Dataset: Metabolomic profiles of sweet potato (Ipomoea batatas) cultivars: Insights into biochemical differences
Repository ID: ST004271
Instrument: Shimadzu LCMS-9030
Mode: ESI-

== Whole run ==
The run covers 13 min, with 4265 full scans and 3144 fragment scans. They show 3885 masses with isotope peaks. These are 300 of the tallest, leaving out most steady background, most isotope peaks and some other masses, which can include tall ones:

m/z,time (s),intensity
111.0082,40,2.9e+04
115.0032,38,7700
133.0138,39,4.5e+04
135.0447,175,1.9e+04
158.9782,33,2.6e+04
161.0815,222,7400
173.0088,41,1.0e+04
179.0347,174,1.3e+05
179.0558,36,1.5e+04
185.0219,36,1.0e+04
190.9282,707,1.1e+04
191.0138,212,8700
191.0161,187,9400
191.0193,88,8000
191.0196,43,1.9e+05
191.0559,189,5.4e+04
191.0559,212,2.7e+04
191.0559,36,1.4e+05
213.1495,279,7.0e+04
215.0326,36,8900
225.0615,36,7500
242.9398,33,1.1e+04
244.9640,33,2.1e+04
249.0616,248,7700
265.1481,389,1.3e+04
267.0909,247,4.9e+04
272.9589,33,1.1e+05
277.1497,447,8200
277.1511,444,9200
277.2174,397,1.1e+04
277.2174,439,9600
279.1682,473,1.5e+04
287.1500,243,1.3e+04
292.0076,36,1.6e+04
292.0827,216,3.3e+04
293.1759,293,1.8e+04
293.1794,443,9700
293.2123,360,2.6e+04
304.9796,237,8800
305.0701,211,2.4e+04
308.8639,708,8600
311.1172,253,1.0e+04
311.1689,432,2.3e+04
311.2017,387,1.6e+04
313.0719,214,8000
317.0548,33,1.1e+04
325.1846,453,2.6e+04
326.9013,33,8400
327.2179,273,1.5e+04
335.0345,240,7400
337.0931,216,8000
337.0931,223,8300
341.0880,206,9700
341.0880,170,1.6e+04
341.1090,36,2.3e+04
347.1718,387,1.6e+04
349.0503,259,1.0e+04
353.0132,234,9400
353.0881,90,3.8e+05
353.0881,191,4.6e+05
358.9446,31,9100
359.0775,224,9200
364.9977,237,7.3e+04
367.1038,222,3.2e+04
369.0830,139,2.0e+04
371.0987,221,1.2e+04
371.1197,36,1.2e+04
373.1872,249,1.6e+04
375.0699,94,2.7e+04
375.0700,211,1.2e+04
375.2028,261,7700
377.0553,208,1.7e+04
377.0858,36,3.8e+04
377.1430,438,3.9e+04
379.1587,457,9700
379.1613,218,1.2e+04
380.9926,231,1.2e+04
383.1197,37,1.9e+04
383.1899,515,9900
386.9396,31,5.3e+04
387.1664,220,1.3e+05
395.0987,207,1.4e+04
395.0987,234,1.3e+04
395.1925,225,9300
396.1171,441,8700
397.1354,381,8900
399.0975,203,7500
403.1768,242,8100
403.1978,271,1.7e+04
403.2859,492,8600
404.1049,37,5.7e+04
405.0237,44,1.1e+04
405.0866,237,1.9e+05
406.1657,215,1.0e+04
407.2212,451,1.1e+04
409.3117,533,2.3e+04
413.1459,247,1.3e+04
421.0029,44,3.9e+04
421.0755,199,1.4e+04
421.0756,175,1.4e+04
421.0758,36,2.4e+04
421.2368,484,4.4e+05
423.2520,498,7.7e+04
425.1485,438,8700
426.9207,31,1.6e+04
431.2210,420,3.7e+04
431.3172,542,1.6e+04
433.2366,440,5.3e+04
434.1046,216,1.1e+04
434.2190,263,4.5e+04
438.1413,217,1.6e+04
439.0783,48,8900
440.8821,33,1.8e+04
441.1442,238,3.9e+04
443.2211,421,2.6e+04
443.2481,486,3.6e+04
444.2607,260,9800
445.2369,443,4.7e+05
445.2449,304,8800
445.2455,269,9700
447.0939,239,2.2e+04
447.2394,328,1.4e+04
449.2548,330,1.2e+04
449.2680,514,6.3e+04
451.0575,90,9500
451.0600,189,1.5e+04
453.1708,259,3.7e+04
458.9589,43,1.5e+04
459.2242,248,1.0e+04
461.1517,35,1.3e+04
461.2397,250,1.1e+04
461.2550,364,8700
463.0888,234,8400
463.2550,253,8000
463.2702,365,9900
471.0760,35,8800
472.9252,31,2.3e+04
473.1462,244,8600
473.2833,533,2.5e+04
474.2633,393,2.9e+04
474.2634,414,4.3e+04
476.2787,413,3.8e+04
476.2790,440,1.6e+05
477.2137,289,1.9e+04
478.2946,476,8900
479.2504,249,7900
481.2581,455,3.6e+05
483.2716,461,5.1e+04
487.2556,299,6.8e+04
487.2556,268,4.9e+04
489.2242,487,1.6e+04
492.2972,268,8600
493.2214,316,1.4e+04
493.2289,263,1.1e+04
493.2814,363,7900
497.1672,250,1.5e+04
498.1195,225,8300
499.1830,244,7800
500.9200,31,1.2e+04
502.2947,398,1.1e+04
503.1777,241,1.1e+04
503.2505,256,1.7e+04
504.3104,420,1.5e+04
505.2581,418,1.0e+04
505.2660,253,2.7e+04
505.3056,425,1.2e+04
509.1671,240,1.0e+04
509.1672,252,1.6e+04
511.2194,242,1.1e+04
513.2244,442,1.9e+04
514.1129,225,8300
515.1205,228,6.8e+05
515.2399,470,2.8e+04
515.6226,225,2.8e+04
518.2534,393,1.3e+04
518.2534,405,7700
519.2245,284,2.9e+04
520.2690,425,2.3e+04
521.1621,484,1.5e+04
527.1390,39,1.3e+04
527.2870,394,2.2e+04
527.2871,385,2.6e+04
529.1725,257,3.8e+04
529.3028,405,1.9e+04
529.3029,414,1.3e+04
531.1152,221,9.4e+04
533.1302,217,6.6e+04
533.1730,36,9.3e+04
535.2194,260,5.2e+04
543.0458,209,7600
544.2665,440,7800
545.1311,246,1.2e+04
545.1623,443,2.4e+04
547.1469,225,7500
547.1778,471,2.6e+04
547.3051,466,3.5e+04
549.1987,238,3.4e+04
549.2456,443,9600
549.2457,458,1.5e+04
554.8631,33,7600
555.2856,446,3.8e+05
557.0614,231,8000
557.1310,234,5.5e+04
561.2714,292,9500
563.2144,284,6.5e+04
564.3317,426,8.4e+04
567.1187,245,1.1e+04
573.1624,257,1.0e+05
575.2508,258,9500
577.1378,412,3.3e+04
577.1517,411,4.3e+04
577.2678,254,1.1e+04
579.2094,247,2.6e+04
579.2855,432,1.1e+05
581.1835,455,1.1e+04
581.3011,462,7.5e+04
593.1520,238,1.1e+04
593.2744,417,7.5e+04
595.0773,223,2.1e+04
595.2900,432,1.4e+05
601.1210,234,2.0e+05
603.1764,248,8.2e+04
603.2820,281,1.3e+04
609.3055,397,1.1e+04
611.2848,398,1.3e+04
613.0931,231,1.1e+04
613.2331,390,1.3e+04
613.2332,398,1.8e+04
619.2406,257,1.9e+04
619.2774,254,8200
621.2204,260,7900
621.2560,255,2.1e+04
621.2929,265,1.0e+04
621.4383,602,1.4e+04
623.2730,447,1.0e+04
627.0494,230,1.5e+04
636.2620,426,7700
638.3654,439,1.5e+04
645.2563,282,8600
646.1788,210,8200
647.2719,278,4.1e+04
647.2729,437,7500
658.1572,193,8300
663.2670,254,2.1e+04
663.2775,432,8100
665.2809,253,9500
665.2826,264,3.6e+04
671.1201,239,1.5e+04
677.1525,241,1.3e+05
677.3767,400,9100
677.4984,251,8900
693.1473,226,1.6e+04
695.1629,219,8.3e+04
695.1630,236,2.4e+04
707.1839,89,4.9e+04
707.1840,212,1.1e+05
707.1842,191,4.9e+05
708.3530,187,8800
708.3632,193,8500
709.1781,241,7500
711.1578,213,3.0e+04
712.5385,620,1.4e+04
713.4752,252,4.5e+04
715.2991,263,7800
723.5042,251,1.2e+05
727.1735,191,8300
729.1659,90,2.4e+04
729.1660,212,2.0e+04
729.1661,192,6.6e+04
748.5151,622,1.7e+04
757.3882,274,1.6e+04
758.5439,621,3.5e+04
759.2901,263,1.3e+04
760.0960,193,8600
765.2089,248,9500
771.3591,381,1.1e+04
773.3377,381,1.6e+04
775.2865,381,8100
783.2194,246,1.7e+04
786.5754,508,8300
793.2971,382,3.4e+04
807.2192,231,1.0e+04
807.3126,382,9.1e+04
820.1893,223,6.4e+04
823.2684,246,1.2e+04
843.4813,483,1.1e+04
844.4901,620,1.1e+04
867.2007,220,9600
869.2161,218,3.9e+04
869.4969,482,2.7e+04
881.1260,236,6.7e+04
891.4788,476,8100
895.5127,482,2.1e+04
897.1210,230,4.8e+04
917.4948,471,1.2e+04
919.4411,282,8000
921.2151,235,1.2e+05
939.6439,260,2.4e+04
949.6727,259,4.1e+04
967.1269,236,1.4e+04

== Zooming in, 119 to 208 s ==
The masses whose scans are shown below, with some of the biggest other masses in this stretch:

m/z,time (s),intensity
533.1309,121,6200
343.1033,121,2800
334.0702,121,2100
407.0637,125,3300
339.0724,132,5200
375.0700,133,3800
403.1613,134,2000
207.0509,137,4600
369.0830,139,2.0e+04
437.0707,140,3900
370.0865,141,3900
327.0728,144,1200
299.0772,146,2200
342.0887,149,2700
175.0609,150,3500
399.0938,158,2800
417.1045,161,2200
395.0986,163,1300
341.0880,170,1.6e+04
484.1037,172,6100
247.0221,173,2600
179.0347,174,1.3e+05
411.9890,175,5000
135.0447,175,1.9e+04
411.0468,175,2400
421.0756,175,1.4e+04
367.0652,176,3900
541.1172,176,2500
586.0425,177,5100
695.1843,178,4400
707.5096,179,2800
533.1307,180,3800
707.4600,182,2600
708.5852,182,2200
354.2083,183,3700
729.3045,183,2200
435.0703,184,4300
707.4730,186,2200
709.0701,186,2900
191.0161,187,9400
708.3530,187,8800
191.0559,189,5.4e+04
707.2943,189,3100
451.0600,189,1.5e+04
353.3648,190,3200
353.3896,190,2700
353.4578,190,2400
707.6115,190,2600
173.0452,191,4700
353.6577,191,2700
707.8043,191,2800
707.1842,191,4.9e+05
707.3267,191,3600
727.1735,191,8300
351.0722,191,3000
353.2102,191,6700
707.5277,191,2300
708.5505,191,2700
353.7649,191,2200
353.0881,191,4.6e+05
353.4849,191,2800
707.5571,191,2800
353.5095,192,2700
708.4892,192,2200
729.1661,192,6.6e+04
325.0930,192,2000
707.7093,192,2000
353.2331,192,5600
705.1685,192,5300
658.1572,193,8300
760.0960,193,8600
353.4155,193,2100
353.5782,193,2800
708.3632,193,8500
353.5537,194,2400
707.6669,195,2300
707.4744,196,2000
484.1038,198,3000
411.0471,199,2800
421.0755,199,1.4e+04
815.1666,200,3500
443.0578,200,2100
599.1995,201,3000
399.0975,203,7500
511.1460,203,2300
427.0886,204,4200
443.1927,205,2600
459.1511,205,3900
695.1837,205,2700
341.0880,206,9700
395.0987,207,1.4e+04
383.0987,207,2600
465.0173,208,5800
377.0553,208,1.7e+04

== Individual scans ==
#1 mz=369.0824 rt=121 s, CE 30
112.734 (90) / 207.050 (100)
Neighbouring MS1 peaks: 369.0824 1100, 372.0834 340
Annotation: Composition C16H17O10-; not identified further. This scan alone may not settle the call. (p = 0.95).
Assigned peaks: 207.050 = C7H11O7-

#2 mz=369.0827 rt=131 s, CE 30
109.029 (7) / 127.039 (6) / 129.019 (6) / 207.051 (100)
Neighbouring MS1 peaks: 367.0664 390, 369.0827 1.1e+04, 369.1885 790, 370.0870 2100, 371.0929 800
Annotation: Likely formula C16H18O10 ([M-H]-, ion C16H17O10-). (p = 1.00).
Possible structures for C16H18O10 [M-H]- (probability): O=C(C=Cc1ccc(O)c(O)c1)OC1CC(O)(C(=O)O)C(O)C(O)C1O 13% | O=C(C=Cc1ccc(O)c(O)c1)OC1C(O)C(O)CC(O)(C(=O)O)C1O (in silico) 6% | something else 81%
Assigned peaks: 109.029 = C6H5O2- | 127.039 = C6H7O3- | 129.019 = C5H5O4- | 207.051 = C7H11O7-

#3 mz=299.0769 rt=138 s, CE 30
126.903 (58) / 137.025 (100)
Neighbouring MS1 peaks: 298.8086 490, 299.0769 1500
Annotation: Likely formula C13H16O8 ([M-H]-, ion C13H15O8-). This scan alone may not settle the call. (p = 0.76).
Possible structures for C13H16O8 [M-H]- (probability): glucosyl salicylate, O=C(OC1OC(CO)C(O)C(O)C1O)c1ccccc1O 10% | O=C(O)c1cccc(OC2OC(CO)C(O)C(O)C2O)c1 3% | 1-(4-Hydroxybenzoyl)glucose, O=C(OC1OC(CO)C(O)C(O)C1O)c1ccc(O)cc1 3% | something else 84%
Assigned peaks: 137.025 = C7H5O3-

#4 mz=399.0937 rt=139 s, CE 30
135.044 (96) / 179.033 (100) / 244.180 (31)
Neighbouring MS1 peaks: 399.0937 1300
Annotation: Ion formula probably C17H19O11-. This scan alone may not settle the call. Much of the strong signal is not assigned to this ion.

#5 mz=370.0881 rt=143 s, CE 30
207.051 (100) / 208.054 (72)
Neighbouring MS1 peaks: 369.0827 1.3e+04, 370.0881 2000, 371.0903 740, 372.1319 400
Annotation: Likely formula C16H18O10 ([M-H]-, ion C16H17O10-). What was isolated is the M+1 isotope of that ion. (p = 0.92)

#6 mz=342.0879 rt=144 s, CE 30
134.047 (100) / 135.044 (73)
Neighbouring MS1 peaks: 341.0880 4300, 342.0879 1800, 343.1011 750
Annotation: [M+HCOO]- of C11H15N5O3S; probably 5'-methylthioadenosine, CSCC1OC(n2cnc3c(N)ncnc32)C(O)C1O or a near isomer. This scan alone may not settle the call. (p = 0.70).
Assigned peaks: 135.044 = C8H7O2-

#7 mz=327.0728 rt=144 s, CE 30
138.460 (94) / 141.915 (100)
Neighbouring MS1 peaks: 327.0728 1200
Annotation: Composition C14H15O9-; not identified further. This scan alone may not settle the call. Much of the strong signal is not assigned to this ion.

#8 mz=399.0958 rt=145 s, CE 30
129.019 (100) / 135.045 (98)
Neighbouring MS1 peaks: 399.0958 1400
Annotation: Ion formula probably C17H19O11-. This scan alone may not settle the call. (p = 0.76).
Assigned peaks: 129.019 = C5H5O4- | 135.045 = C8H7O2-

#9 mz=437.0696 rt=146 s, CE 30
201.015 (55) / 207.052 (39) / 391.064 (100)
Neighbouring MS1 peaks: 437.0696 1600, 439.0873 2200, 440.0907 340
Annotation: This mass peaks at the same time as that of scan 2, and together they fit one molecule, C16H18O10, as [M-H]- there and [M-H+HCOONa]- here. So this ion is probably C17H18NaO12-.
Assigned peaks: 391.064 = C16H16NaO10-

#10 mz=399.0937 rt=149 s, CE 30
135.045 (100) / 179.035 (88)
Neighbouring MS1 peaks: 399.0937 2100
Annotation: Composition C17H19O11-; not identified further. (p = 0.98).
Assigned peaks: 135.045 = C8H7O2- | 179.035 = C9H7O4-

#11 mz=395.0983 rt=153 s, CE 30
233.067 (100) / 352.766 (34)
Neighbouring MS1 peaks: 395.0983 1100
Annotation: Ion formula probably C18H19O10-. This scan alone may not settle the call.

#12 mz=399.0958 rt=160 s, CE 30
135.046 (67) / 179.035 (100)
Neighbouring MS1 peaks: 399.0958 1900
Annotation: Ion formula probably C17H19O11-. (p = 0.78).
Assigned peaks: 135.046 = C8H7O2- | 179.035 = C9H7O4-

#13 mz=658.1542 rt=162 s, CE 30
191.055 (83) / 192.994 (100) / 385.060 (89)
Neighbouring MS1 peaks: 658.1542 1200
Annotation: Ion formula probably C26H32N3O15S-. (p = 0.66).
Possible structures for C26H33N3O15S [M-H]- (probability): NC(CCC(=O)NC(CSc1cc(C=CC(=O)OC2CC(O)(C(=O)O)CC(O)C2O)cc(O)c1O)C(=O)NCC(=O)O)C(=O)O (in silico) 10% | NC(CCC(=O)NC(CSc1c(C=CC(=O)OC2CC(O)(C(=O)O)CC(O)C2O)ccc(O)c1O)C(=O)NCC(=O)O)C(=O)O (in silico) 6% | something else 84%

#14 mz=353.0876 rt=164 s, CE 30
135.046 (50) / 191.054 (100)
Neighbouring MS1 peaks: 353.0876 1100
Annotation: Composition C16H17O9-; not identified further. This scan alone may not settle the call.

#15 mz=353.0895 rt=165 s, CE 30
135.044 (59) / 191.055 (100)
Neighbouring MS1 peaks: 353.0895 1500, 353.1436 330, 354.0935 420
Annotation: [M-H]- of C16H18O9, probably Chlorogenic Acid, O=C(C=Cc1ccc(O)c(O)c1)OC1CC(O)(C(=O)O)CC(O)C1O. (p = 0.84). Class: Cinnamic acids and derivatives.
Possible structures for C16H18O9 [M-H]- (probability): Chlorogenic Acid, O=C(C=Cc1ccc(O)c(O)c1)OC1CC(O)(C(=O)O)CC(O)C1O 84% | Cryptochlorogenic acid, O=C(C=Cc1ccc(O)c(O)c1)OC1C(O)CC(O)(C(=O)O)CC1O 4% | something else 12%
Assigned peaks: 135.044 = C8H7O2- | 191.055 = C7H11O6- quinate

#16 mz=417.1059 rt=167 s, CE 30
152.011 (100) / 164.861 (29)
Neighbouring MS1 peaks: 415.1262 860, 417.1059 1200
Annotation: Likely formula C17H22O12 ([M-H]-, ion C17H21O12-). This scan alone may not settle the call. (p = 0.73).
Possible structures for C17H22O12 [M-H]- (probability): O=C(O)c1cc(OC2OCC(O)C(O)C2OC2OCC(O)(CO)C2O)ccc1O 16% | something else 84%
Assigned peaks: 152.011 = C7H4O4-•

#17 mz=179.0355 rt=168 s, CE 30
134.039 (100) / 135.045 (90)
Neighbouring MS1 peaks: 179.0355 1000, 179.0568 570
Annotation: Composition C9H7O4-; not identified further.

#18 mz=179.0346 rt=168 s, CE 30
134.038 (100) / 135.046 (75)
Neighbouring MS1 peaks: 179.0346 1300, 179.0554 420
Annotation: [M-H]- of C9H8O4, probably Caffeic acid, O=C(O)C=Cc1ccc(O)c(O)c1. (p = 0.73).
Possible structures for C9H8O4 [M-H]- (probability): Caffeic acid, O=C(O)C=Cc1ccc(O)c(O)c1 73% | something else 27%
Assigned peaks: 134.038 = C8H6O2-•

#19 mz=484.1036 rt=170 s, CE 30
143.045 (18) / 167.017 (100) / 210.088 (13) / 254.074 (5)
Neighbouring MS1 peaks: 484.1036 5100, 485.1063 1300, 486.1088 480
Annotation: Likely formula C19H23N3O10S ([M-H]-, ion C19H22N3O10S-). (p = 0.77).
Possible structures for C19H23N3O10S [M-H]- (probability): NC(CCC(=O)NC(CSc1c(C=CC(=O)O)ccc(O)c1O)C(=O)NCC(=O)O)C(=O)O 43% | NC(CCC(=O)NC(CSC(=Cc1ccc(O)c(O)c1)C(=O)O)C(=O)NCC(=O)O)C(=O)O 7% | NC(CCC(=O)NC(CSc1cc(C=CC(=O)O)cc(O)c1O)C(=O)NCC(=O)O)C(=O)O (in silico) 3% | something else 47%
Assigned peaks: 143.045 = C5H7N2O3- | 167.017 = C8H7O2S- | 210.088 = C9H12N3O3-

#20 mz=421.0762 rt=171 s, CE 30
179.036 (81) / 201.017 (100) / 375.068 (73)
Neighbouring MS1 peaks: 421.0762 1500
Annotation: Ion formula probably C17H18NaO11-. Another ion of the same compound would help confirm this. (p = 0.79).
Assigned peaks: 179.036 = C9H7O4- | 201.017 = C9H6NaO4- | 375.068 = C16H16NaO9-

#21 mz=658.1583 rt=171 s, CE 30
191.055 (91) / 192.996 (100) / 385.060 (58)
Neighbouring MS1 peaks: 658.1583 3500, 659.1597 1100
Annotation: Ion formula probably C26H32N3O15S-. (p = 0.66).
Possible structures for C26H33N3O15S [M-H]- (probability): NC(CCC(=O)NC(CSc1cc(C=CC(=O)OC2CC(O)(C(=O)O)CC(O)C2O)cc(O)c1O)C(=O)NCC(=O)O)C(=O)O (in silico) 10% | NC(CCC(=O)NC(CSc1c(C=CC(=O)OC2CC(O)(C(=O)O)CC(O)C2O)ccc(O)c1O)C(=O)NCC(=O)O)C(=O)O (in silico) 6% | something else 84%
Assigned peaks: 191.055 = C7H11O6- | 192.996 = C9H5O3S-

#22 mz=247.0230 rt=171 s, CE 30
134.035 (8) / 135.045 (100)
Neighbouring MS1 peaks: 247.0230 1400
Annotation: Comes out with scan 18, and the two masses fit one molecule, C9H8O4, as [M-H]- there and [M-H+HCOONa]- here. That would make the ion C10H8NaO6-.
Assigned peaks: 135.045 = C8H7O2-

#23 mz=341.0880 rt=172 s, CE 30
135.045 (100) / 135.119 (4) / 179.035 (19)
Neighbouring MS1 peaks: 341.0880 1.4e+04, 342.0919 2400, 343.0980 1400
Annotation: Likely formula C15H18O9 ([M-H]-, ion C15H17O9-). (p = 0.98). Class: Organooxygen compounds.
Possible structures for C15H18O9 [M-H]- (probability): Glucocaffeic acid, O=C(O)C=Cc1ccc(OC2OC(CO)C(O)C(O)C2O)c(O)c1 10% | Caffeic acid hexoside, O=C(C=Cc1ccc(O)c(O)c1)OC1OC(CO)C(O)C(O)C1O 10% | Caffeic acid 3-glucoside, O=C(O)C=Cc1ccc(O)c(OC2OC(CO)C(O)C(O)C2O)c1 6% | something else 74%
Assigned peaks: 135.045 = C8H7O2- | 179.035 = C9H7O4-

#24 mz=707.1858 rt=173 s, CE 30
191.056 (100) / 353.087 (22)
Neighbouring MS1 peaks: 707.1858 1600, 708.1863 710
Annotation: Comes out with scan 15, and the two masses fit one molecule, C16H18O9, as [M-H]- there and [2M-H]- here. So this ion is probably C32H35O18-.
Assigned peaks: 191.056 = C7H11O6- | 353.087 = C16H17O9-

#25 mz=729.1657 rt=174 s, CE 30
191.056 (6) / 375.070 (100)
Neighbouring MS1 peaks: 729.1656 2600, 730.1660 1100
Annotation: Comes out with scan 15, and the two masses fit one molecule, C16H18O9, as [M-H]- there and [2M+Na-2H]- here. So this ion is probably C32H34NaO18-.
Assigned peaks: 191.056 = C7H11O6-

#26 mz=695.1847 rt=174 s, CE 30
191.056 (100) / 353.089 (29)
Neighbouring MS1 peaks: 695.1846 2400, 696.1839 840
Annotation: Likely formula C31H36O18 ([M-H]-, ion C31H35O18-). This scan alone may not settle the call. (p = 0.73).
Assigned peaks: 191.056 = C7H11O6- | 353.089 = C16H17O9-

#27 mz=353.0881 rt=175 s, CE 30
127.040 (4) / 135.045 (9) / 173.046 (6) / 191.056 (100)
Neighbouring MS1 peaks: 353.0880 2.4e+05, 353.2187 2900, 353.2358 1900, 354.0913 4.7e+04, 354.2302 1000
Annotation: Chlorogenic Acid, C16H18O9, [M-H]-, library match (level 2). SMILES c1c(C=CC(=O)OC2CC(O)(C(=O)O)CC(O)C2O)ccc(O)c1O.
Assigned peaks: 127.040 = C6H7O3- | 135.045 = C8H7O2- | 173.046 = C7H9O5- | 191.056 = C7H11O6- quinate

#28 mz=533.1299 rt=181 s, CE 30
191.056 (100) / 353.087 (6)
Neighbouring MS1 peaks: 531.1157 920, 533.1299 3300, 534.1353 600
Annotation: Likely formula C25H26O13 ([M-H]-, ion C25H25O13-). (p = 0.93). Class: Organooxygen compounds. This scan alone may not settle the call.
Assigned peaks: 191.056 = C7H11O6- | 353.087 = C16H17O9-

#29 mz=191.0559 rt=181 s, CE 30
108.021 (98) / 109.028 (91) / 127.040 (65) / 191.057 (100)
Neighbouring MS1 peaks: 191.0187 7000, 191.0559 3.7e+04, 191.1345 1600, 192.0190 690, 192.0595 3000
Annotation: This mass peaks at the same time as that of scan 15, which has this ion among its fragments, so it may be a piece broken off in the ion source. Without that clue: Composition C7H11O6-; not identified further. (p = 0.97).
Assigned peaks: 108.021 = C6H4O2-• | 109.028 = C6H5O2- | 127.040 = C6H7O3- | 191.057 = precursor

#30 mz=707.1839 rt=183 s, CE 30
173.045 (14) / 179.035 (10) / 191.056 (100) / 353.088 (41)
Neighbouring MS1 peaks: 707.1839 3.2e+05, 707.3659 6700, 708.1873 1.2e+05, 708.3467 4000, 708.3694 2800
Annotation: This mass peaks at the same time as that of scan 15, and together they fit one molecule, C16H18O9, as [M-H]- there and [2M-H]- here. So this ion is probably C32H35O18-.
Assigned peaks: 173.045 = C7H9O5- | 179.035 = C9H7O4- | 191.056 = C7H11O6- | 353.088 = C16H17O9-

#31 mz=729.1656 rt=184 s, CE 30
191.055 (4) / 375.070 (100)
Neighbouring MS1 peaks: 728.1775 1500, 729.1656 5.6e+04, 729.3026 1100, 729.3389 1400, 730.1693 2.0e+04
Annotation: This mass peaks at the same time as that of scan 15, and the two masses fit one molecule, C16H18O9, as [M-H]- there and [2M+Na-2H]- here. So this ion is probably C32H34NaO18-.
Assigned peaks: 191.055 = C7H11O6-

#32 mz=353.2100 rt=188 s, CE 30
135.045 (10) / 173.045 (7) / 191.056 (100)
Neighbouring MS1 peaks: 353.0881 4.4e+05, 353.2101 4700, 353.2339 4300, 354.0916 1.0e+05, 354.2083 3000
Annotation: Ranked ion formulas (unconfirmed): C16H34O6P-, score 0.87. If right, neutral C16H35O6P, [M-H]-. The spectrum may be mixed.

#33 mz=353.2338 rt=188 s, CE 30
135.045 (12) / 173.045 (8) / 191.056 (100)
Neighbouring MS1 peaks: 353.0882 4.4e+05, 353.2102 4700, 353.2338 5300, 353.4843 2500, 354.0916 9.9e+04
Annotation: Composition C20H33O5-; not identified further. Much of the strong signal is not assigned to this ion. The spectrum may be mixed.

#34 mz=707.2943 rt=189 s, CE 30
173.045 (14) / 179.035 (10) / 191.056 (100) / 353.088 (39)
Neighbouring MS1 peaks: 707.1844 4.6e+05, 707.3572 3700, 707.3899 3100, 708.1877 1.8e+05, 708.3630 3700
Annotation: Reads as multiply charged ion. Another ion of the same compound would help confirm this. (p = 0.90) The spectrum may be mixed.

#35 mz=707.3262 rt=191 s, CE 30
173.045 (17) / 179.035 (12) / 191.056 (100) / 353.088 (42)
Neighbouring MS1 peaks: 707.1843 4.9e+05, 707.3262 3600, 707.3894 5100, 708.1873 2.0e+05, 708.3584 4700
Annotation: Ranked ion formulas (unconfirmed): C31H51N2O16-, score 0.35. The spectrum may be mixed.

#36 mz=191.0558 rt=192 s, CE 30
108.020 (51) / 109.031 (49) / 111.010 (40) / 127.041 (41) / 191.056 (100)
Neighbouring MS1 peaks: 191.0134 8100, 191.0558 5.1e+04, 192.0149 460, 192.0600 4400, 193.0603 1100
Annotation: This mass peaks at the same time as that of scan 15, which has this ion among its fragments, so it may be a piece formed before the scan. Without that clue: Composition C7H11O6-; not identified further. This scan alone may not settle the call.

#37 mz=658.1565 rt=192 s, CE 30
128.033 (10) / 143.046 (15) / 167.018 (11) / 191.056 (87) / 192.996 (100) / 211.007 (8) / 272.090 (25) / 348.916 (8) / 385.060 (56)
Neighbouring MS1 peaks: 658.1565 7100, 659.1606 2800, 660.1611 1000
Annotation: Ion formula probably C26H32N3O15S-. (p = 0.66).
Assigned peaks: 143.046 = C5H7N2O3- | 191.056 = C7H11O6- | 192.996 = C9H5O3S- | 211.007 = C9H7O4S- | 272.090 = C12H16O7-•

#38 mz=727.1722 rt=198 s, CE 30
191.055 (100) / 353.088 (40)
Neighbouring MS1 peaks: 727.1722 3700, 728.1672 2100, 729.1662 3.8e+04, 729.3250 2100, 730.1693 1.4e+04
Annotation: Ion formula probably C31H35O20-. Another ion of the same compound would help confirm this. (p = 0.64).
Assigned peaks: 191.055 = C7H11O6- | 353.088 = C16H17O9-

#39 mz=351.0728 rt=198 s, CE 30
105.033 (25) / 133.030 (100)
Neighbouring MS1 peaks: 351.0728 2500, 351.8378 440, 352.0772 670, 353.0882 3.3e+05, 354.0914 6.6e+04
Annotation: Ion formula probably C16H15O9-. (p = 0.54).
Assigned peaks: 133.030 = C8H5O2-

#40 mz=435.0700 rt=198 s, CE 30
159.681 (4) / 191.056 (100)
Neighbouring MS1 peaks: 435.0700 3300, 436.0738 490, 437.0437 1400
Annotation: Ion formula probably C17H20ClO11-. Another ion of the same compound would help confirm this. (p = 0.73).
Assigned peaks: 191.056 = C7H11O6-

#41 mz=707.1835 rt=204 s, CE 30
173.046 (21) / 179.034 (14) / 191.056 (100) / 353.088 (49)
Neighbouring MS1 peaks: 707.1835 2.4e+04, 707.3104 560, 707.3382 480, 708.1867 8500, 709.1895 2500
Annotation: This mass peaks at the same time as that of scan 15, and together they fit one molecule, C16H18O9, as [M-H]- there and [2M-H]- here. The ion is then C32H35O18-.
Assigned peaks: 173.046 = C7H9O5- | 179.034 = C9H7O4- | 191.056 = C7H11O6- | 353.088 = C16H17O9-

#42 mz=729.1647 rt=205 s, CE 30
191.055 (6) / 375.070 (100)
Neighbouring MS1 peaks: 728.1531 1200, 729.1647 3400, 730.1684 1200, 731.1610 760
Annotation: This mass peaks at the same time as that of scan 15, and together they fit one molecule, C16H18O9, as [M-H]- there and [2M+Na-2H]- here. So this ion is probably C32H34NaO18-.
Assigned peaks: 191.055 = C7H11O6-

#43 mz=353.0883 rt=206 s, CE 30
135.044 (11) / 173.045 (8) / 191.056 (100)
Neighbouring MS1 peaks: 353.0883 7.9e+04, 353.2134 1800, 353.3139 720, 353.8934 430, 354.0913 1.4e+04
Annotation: Putatively Chlorogenic Acid (C16H18O9, [M-H]-): O=C(C=Cc1ccc(O)c(O)c1)OC1CC(O)(C(=O)O)CC(O)C1O.
Assigned peaks: 135.044 = C8H7O2- | 173.045 = C7H9O5- | 191.056 = C7H11O6- quinate

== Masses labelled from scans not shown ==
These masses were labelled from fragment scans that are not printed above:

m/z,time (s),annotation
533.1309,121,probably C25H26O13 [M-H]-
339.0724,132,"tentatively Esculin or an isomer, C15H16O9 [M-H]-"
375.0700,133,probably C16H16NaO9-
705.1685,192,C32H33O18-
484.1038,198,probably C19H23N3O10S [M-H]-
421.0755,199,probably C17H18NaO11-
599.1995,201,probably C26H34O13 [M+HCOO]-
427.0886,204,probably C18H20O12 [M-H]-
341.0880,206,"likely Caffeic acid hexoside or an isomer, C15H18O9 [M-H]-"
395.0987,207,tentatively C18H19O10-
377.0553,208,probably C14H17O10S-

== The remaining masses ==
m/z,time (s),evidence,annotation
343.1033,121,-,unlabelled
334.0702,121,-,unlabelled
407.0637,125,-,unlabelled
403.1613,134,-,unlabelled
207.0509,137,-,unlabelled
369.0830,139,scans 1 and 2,probably C16H18O10 [M-H]-
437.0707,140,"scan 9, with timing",probably [M-H+HCOONa]- of the molecule that gives 369.0830 (C16H18O10)
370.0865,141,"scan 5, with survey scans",probably an isotope peak of 369.0830
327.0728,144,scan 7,probably C14H15O9- (the spectrum may be mixed)
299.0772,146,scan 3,probably C13H16O8 [M-H]-
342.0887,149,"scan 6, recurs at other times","likely 5'-methylthioadenosine or an isomer, C11H15N5O3S [M+HCOO]- (perhaps background, or a peak's tail)"
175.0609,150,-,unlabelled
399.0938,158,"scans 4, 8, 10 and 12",tentatively C17H19O11- (the spectrum may be mixed)
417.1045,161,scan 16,probably C17H22O12 [M-H]-
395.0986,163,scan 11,tentatively C18H19O10-
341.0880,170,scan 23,probably C15H18O9 [M-H]-
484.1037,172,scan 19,probably C19H23N3O10S [M-H]-
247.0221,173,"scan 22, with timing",probably [M-H+HCOONa]- of the molecule that gives 179.0347 (likely Caffeic acid)
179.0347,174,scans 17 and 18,"likely Caffeic acid, C9H8O4 [M-H]-"
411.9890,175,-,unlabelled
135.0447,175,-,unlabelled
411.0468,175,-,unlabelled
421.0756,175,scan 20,tentatively C17H18NaO11-
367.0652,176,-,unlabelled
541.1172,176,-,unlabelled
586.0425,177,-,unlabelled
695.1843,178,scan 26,probably C31H36O18 [M-H]-
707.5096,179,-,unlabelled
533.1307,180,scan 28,probably C25H26O13 [M-H]-
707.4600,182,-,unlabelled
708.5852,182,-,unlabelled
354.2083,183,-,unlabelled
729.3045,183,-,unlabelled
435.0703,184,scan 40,tentatively C17H20ClO11-
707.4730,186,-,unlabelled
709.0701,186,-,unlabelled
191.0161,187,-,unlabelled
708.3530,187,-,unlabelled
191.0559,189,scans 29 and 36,C7H11O6-
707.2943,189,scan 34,probably a multiply charged ion
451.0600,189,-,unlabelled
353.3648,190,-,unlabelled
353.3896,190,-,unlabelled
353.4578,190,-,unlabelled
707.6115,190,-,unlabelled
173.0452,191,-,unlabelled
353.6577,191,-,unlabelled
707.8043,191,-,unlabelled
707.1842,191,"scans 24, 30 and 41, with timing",probably [2M-H]- of the molecule that gives 353.0881 (likely Chlorogenic Acid)
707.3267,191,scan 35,unlabelled
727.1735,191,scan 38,tentatively C31H35O20-
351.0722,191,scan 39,tentatively C16H15O9-
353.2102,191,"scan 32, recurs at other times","unlabelled (perhaps background, or a peak's tail)"
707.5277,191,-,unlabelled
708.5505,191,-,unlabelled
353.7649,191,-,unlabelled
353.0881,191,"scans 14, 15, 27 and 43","likely Chlorogenic Acid, C16H18O9 [M-H]-"
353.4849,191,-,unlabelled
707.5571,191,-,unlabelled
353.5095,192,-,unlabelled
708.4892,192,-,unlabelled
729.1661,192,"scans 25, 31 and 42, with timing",probably [2M+Na-2H]- of the molecule that gives 353.0881 (likely Chlorogenic Acid)
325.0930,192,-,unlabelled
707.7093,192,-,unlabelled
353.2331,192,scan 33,probably C20H33O5- (the spectrum may be mixed)
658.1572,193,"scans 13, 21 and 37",tentatively C26H32N3O15S-
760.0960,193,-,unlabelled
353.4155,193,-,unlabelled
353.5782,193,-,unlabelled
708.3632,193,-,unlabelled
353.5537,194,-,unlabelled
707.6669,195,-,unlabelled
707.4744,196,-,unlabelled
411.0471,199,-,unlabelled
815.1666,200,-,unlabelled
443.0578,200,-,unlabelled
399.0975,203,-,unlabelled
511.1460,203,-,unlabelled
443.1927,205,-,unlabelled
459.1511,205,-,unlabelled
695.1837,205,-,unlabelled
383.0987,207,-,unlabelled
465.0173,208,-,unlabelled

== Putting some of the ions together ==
- At 139 s, 2 masses probably come from one molecule, C16H18O10: 369.0830 [M-H]- and 437.0707 [M-H+HCOONa]-.
- At 174 s, 2 masses probably come from one molecule, likely Caffeic acid (C9H8O4): 179.0347 [M-H]- and 247.0221 [M-H+HCOONa]-.
- At 191 s, 3 masses probably come from one molecule, likely Chlorogenic Acid (C16H18O9): 353.0881 [M-H]-, 707.1842 [2M-H]- and 729.1661 [2M+Na-2H]-.